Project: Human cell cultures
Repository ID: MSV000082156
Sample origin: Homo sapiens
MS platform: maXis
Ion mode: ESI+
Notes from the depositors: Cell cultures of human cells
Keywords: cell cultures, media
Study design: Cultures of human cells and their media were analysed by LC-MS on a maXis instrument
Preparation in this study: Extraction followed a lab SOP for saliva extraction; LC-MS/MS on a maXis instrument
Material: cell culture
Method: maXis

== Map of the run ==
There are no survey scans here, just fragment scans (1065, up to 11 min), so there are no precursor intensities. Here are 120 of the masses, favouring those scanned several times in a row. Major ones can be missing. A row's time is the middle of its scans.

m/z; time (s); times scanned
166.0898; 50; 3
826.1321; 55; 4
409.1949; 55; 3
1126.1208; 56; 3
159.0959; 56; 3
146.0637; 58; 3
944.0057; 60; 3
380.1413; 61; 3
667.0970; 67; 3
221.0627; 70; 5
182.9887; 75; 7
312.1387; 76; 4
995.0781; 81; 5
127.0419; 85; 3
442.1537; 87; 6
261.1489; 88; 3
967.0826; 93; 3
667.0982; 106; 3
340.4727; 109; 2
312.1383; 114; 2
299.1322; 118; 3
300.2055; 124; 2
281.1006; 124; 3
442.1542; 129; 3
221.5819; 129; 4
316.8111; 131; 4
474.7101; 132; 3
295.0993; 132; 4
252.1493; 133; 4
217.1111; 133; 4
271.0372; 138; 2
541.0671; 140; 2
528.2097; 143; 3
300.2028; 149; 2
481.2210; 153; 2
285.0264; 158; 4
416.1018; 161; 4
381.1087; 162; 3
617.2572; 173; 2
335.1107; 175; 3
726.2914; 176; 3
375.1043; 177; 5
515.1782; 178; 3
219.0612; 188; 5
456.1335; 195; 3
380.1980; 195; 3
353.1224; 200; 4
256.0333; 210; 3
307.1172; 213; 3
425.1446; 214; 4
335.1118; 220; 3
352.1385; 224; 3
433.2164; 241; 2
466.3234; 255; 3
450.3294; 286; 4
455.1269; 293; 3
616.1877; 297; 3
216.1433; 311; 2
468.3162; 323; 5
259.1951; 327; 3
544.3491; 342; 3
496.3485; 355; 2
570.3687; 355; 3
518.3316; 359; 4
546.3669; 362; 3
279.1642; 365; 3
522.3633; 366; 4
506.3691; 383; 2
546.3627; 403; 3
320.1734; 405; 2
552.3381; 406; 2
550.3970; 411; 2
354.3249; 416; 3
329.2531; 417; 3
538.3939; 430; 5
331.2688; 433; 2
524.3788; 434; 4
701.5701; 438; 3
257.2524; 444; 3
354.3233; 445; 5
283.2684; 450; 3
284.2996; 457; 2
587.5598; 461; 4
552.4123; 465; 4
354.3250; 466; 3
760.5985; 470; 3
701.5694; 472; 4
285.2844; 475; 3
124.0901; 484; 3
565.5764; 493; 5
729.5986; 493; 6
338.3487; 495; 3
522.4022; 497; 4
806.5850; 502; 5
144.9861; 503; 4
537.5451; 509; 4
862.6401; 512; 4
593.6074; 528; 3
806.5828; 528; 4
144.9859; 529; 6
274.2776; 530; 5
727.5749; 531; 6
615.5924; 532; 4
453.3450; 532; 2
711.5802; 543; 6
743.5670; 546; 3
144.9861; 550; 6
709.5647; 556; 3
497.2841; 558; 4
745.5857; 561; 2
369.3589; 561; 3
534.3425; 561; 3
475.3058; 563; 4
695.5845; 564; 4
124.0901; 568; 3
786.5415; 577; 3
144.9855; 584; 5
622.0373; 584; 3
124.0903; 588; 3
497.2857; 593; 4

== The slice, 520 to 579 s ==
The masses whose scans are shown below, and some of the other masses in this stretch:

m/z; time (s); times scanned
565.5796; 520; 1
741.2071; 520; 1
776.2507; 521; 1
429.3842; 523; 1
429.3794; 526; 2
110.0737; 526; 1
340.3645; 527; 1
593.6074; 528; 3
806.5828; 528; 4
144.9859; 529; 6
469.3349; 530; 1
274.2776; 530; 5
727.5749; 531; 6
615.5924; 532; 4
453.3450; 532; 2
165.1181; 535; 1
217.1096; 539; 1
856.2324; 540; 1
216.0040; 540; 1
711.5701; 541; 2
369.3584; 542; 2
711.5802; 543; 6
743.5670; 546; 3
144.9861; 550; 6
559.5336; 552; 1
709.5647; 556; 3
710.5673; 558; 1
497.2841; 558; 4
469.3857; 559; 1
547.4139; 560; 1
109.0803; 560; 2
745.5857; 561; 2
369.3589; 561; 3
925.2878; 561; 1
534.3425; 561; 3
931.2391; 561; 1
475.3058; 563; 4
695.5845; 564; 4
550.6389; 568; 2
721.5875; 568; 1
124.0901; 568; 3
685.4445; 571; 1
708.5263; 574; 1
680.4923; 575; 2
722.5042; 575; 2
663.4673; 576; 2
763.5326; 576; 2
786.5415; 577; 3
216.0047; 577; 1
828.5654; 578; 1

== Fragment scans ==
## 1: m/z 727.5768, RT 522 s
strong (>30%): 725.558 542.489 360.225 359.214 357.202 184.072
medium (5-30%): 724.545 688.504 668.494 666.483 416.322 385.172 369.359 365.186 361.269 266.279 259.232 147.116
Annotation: [M+H]+ of SM 36:3;O2, C41H79N2O6P (rule-based lipid annotation).
Peak formulas, by exact mass:
- 147.116 C11H15+

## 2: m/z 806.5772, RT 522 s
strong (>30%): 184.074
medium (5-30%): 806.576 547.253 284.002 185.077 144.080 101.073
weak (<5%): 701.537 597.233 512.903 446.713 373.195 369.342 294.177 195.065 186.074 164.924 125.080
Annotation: PC 38:6, C46H80NO8P, [M+H]+; phosphatidylcholine by its class-specific fragments.
Peak formulas, by exact mass:
- 144.080 C10H10N+
- 184.074 C5H15NO4P+
- 806.576 C46H81NO8P+ (precursor)

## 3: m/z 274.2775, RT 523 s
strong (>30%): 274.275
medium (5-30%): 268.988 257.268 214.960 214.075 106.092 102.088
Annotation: Ion formula probably C16H36NO2+. This scan alone may not settle the call.

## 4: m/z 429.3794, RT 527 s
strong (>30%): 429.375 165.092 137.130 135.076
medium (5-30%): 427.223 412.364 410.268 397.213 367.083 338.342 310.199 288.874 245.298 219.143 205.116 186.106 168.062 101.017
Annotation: Ion formula probably C29H49O2+. This scan alone may not settle the call. Much of the strong signal is not assigned to this ion.

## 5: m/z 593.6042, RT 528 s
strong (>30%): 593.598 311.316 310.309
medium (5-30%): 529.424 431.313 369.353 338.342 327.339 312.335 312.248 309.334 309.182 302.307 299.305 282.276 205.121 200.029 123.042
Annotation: Ion formula probably C38H77N2O2+. Estimated probability 0.61.
Peak formulas, by exact mass:
- 299.305 C18H39N2O+
- 302.307 C18H40NO2+
- 310.309 C20H40NO+
- 327.339 C20H43N2O+
- 338.342 C22H44NO+
- 593.598 C38H77N2O2+ (precursor)
Ranked candidates for C38H76N2O2 [M+H]+:
- CCCCCCCCCCCCCCCCCC(=O)NCCNC(=O)CCCCCCCCCCCCCCCCC: 45%
- CC(C)CCCCCCCCCCCCCCC(=O)NCCNC(=O)CCCCCCCCCCCCCCC(C)C: 3%
- other: 52%

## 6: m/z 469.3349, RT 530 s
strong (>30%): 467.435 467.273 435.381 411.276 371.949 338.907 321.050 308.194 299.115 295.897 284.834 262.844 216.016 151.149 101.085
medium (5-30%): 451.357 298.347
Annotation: The ion is C28H46NaO4+. Another ion of the same compound would help confirm this. Much of the strong signal is not assigned to this ion.

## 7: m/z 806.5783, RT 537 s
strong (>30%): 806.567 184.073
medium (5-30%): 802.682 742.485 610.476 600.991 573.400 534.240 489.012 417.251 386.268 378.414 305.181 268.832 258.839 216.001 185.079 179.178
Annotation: PC 38:6, C46H80NO8P, [M+H]+; phosphatidylcholine by its class-specific fragments.
Peak formulas, by exact mass:
- 179.178 C13H23+
- 184.073 C5H15NO4P+
- 378.414 C26H52N+
- 573.400 C31H58O7P+
- 806.567 C46H81NO8P+ (precursor)

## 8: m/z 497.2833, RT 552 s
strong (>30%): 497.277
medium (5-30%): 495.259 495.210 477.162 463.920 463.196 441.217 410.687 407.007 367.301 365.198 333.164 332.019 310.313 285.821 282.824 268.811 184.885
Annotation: Ion formula probably C28H43NaO4P+. Another ion of the same compound would help confirm this.

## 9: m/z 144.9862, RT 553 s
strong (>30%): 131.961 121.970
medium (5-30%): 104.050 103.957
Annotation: Reads as inorganic or metal-containing ion. This scan alone may not settle the call. Estimated probability 0.78.

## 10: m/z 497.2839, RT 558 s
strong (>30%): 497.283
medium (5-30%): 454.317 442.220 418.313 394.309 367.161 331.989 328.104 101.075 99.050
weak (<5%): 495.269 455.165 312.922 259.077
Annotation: Ion formula probably C28H43NaO4P+. Another ion of the same compound would help confirm this.

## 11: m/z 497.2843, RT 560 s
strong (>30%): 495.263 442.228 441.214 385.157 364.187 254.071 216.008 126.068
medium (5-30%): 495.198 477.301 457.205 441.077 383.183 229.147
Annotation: Ion formula probably C28H43NaO4P+. Another ion of the same compound would help confirm this.

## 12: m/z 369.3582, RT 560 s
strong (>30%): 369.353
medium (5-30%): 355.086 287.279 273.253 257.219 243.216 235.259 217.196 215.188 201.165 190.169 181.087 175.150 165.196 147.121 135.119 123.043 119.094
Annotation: Ion formula probably C27H45+. This scan alone may not settle the call. Much of the strong signal is not assigned to this ion.

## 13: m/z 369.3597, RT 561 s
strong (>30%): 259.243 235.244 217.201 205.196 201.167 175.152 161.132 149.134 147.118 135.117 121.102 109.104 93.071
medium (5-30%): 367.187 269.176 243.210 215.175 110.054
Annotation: By mass alone: 149.134 C11H17+, 147.118 C11H15+, 93.071 C7H9+. No formula scored well. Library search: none.

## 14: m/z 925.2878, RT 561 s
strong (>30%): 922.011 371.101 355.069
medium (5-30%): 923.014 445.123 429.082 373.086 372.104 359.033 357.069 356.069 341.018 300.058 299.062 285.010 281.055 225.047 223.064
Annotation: Reads as siloxane background ion. This scan alone may not settle the call. Estimated probability 0.91.

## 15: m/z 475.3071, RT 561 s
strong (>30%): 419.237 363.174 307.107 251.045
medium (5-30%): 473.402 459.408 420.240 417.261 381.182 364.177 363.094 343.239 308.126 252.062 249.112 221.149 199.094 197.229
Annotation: Ion formula probably C28H44O4P+. Estimated probability 0.59.
Peak formulas, by exact mass:
- 197.229 C14H29+
- 307.107 C16H20O4P+
- 343.239 C19H36O3P+
- 363.174 C20H28O4P+
- 417.261 C25H38O3P+ loss of C3H6O
- 419.237 C24H36O4P+ loss of C4H8
Ranked candidates for C28H43O4P [M+H]+:
- bis(2,4-ditert-butylphenyl) hydrogen phosphate, CC(C)(C)c1ccc(OP(=O)(O)Oc2ccc(C(C)(C)C)cc2C(C)(C)C)c(C(C)(C)C)c1: 28%
- other: 72%

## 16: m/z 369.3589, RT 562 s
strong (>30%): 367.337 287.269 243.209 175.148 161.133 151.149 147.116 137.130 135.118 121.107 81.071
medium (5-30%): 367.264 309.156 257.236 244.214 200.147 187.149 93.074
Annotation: By mass alone: 135.118 C10H15+, 81.071 C6H9+. No formula scored well. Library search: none.

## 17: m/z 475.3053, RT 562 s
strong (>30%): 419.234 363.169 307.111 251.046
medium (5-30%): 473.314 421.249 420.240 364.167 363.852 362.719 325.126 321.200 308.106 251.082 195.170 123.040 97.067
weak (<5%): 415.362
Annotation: Ion formula probably C28H44O4P+. Estimated probability 0.59.
Peak formulas, by exact mass:
- 97.067 C6H9O+
- 251.046 C12H12O4P+
- 251.082 C13H16O3P+
- 307.111 C16H20O4P+
- 419.234 C24H36O4P+ loss of C4H8
- 421.249 C24H38O4P+ loss of C4H6
Ranked candidates for C28H43O4P [M+H]+:
- bis(2,4-ditert-butylphenyl) hydrogen phosphate, CC(C)(C)c1ccc(OP(=O)(O)Oc2ccc(C(C)(C)C)cc2C(C)(C)C)c(C(C)(C)C)c1: 28%
- other: 72%

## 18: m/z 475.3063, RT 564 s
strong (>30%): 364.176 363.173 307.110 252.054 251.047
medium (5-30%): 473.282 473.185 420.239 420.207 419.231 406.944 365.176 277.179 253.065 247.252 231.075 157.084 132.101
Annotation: Ion formula probably C28H44O4P+. This scan alone may not settle the call. Estimated probability 0.61.
Peak formulas, by exact mass:
- 251.047 C12H12O4P+
- 307.110 C16H20O4P+
- 363.173 C20H28O4P+
Ranked candidates for C28H43O4P [M+H]+:
- bis(2,4-ditert-butylphenyl) hydrogen phosphate, CC(C)(C)c1ccc(OP(=O)(O)Oc2ccc(C(C)(C)C)cc2C(C)(C)C)c(C(C)(C)C)c1: 22%
- bis(2,6-ditert-butylphenyl) hydrogen phosphate, CC(C)(C)c1cccc(C(C)(C)C)c1OP(=O)(O)Oc1c(C(C)(C)C)cccc1C(C)(C)C: 4%
- other: 74%

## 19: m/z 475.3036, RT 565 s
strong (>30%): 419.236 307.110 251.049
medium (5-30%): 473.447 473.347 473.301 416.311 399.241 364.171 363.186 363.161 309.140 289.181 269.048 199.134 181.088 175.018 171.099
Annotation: Ion formula probably C28H44O4P+. This scan alone may not settle the call.

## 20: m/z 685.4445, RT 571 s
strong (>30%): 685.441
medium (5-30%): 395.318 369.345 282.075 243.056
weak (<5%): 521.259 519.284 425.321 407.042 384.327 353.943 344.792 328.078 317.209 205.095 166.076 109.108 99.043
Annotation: Ion formula probably C42H63NaO4P+. Another ion of the same compound would help confirm this.

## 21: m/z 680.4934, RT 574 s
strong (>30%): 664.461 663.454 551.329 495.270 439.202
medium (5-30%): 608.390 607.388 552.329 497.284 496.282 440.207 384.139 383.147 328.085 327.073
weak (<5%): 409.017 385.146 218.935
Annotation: The ion is C42H67NO4P+. Estimated probability 0.94. Likely class: Organic phosphoric acids and derivatives.
Peak formulas, by exact mass:
- 384.139 C21H23NO4P+
- 439.202 C26H32O4P+
- 495.270 C30H40O4P+
- 497.284 C30H42O4P+
- 551.329 C34H48O4P+
- 552.329 C33H47NO4P+
- 607.388 C38H56O4P+ loss of C4H11N
- 663.454 C42H64O4P+ loss of NH3

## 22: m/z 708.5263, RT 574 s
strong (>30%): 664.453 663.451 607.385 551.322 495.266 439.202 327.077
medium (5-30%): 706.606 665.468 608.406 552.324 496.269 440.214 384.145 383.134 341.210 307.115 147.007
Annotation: Candidate ion formulas, none certain: C44H70NO6+, score 0.15; C37H75NO9P+, score 0.09. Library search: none.

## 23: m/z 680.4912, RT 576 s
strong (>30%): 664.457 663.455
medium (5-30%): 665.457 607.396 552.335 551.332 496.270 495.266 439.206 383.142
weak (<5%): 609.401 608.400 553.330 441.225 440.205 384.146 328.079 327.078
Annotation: Ion formula probably C42H67NO4P+. Estimated probability 0.86. Likely class: Organic phosphoric acids and derivatives.
Peak formulas, by exact mass:
- 383.142 C22H24O4P+
- 439.206 C26H32O4P+
- 440.205 C25H31NO4P+
- 495.266 C30H40O4P+
- 551.332 C34H48O4P+
- 607.396 C38H56O4P+ loss of C4H11N
- 663.455 C42H64O4P+ loss of NH3

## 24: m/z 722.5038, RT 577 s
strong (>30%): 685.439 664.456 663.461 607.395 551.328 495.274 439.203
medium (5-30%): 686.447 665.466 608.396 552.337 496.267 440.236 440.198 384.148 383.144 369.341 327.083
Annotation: Ion formula probably C44H69NO5P+. Estimated probability 0.58.
Peak formulas, by exact mass:
- 439.203 C26H32O4P+
- 440.198 C25H31NO4P+
- 440.236 C26H35NO3P+
- 496.267 C29H39NO4P+
- 551.328 C34H48O4P+
- 607.395 C38H56O4P+
- 663.461 C42H64O4P+ loss of C2H5NO
- 664.456 C41H63NO4P+ loss of C3H6O
- 665.466 C42H66O4P+ loss of C2H3NO

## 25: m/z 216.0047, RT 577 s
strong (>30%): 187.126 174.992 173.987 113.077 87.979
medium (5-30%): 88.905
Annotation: Reads as inorganic or metal-containing ion. This scan alone may not settle the call. Estimated probability 0.75.

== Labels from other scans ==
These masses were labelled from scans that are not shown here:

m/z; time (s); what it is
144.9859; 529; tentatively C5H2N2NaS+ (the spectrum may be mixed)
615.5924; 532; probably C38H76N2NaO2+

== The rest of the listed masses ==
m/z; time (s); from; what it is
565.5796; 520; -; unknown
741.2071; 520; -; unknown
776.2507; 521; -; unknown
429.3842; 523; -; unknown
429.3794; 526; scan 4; tentatively C29H49O2+ (the spectrum may be mixed)
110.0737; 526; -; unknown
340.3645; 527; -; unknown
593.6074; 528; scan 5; tentatively C38H77N2O2+
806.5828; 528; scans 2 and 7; PC 38:6, C46H80NO8P [M+H]+
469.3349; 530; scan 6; probably C28H46NaO4+ (the spectrum may be mixed)
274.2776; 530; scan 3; tentatively C16H36NO2+
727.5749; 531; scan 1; SM 36:3;O2, C41H79N2O6P [M+H]+
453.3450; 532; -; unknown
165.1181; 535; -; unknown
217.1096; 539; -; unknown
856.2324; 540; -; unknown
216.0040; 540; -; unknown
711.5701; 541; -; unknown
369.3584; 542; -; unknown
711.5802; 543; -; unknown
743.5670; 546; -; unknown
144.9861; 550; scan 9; probably an inorganic or metal-containing ion
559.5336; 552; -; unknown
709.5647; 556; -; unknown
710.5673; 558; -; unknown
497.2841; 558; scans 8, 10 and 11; tentatively C28H43NaO4P+
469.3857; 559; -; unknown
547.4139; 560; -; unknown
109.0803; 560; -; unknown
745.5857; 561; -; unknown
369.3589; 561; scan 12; tentatively C27H45+ (the spectrum may be mixed)
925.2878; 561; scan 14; probably a siloxane background ion
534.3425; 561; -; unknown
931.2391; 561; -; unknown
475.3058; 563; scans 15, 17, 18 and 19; tentatively C28H44O4P+
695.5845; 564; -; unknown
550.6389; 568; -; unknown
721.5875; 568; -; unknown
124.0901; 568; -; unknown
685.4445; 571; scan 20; tentatively C42H63NaO4P+
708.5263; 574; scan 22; unknown
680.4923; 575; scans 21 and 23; C42H67NO4P+
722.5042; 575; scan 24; tentatively C44H69NO5P+
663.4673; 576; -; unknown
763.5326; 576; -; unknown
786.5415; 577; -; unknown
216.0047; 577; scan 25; probably an inorganic or metal-containing ion
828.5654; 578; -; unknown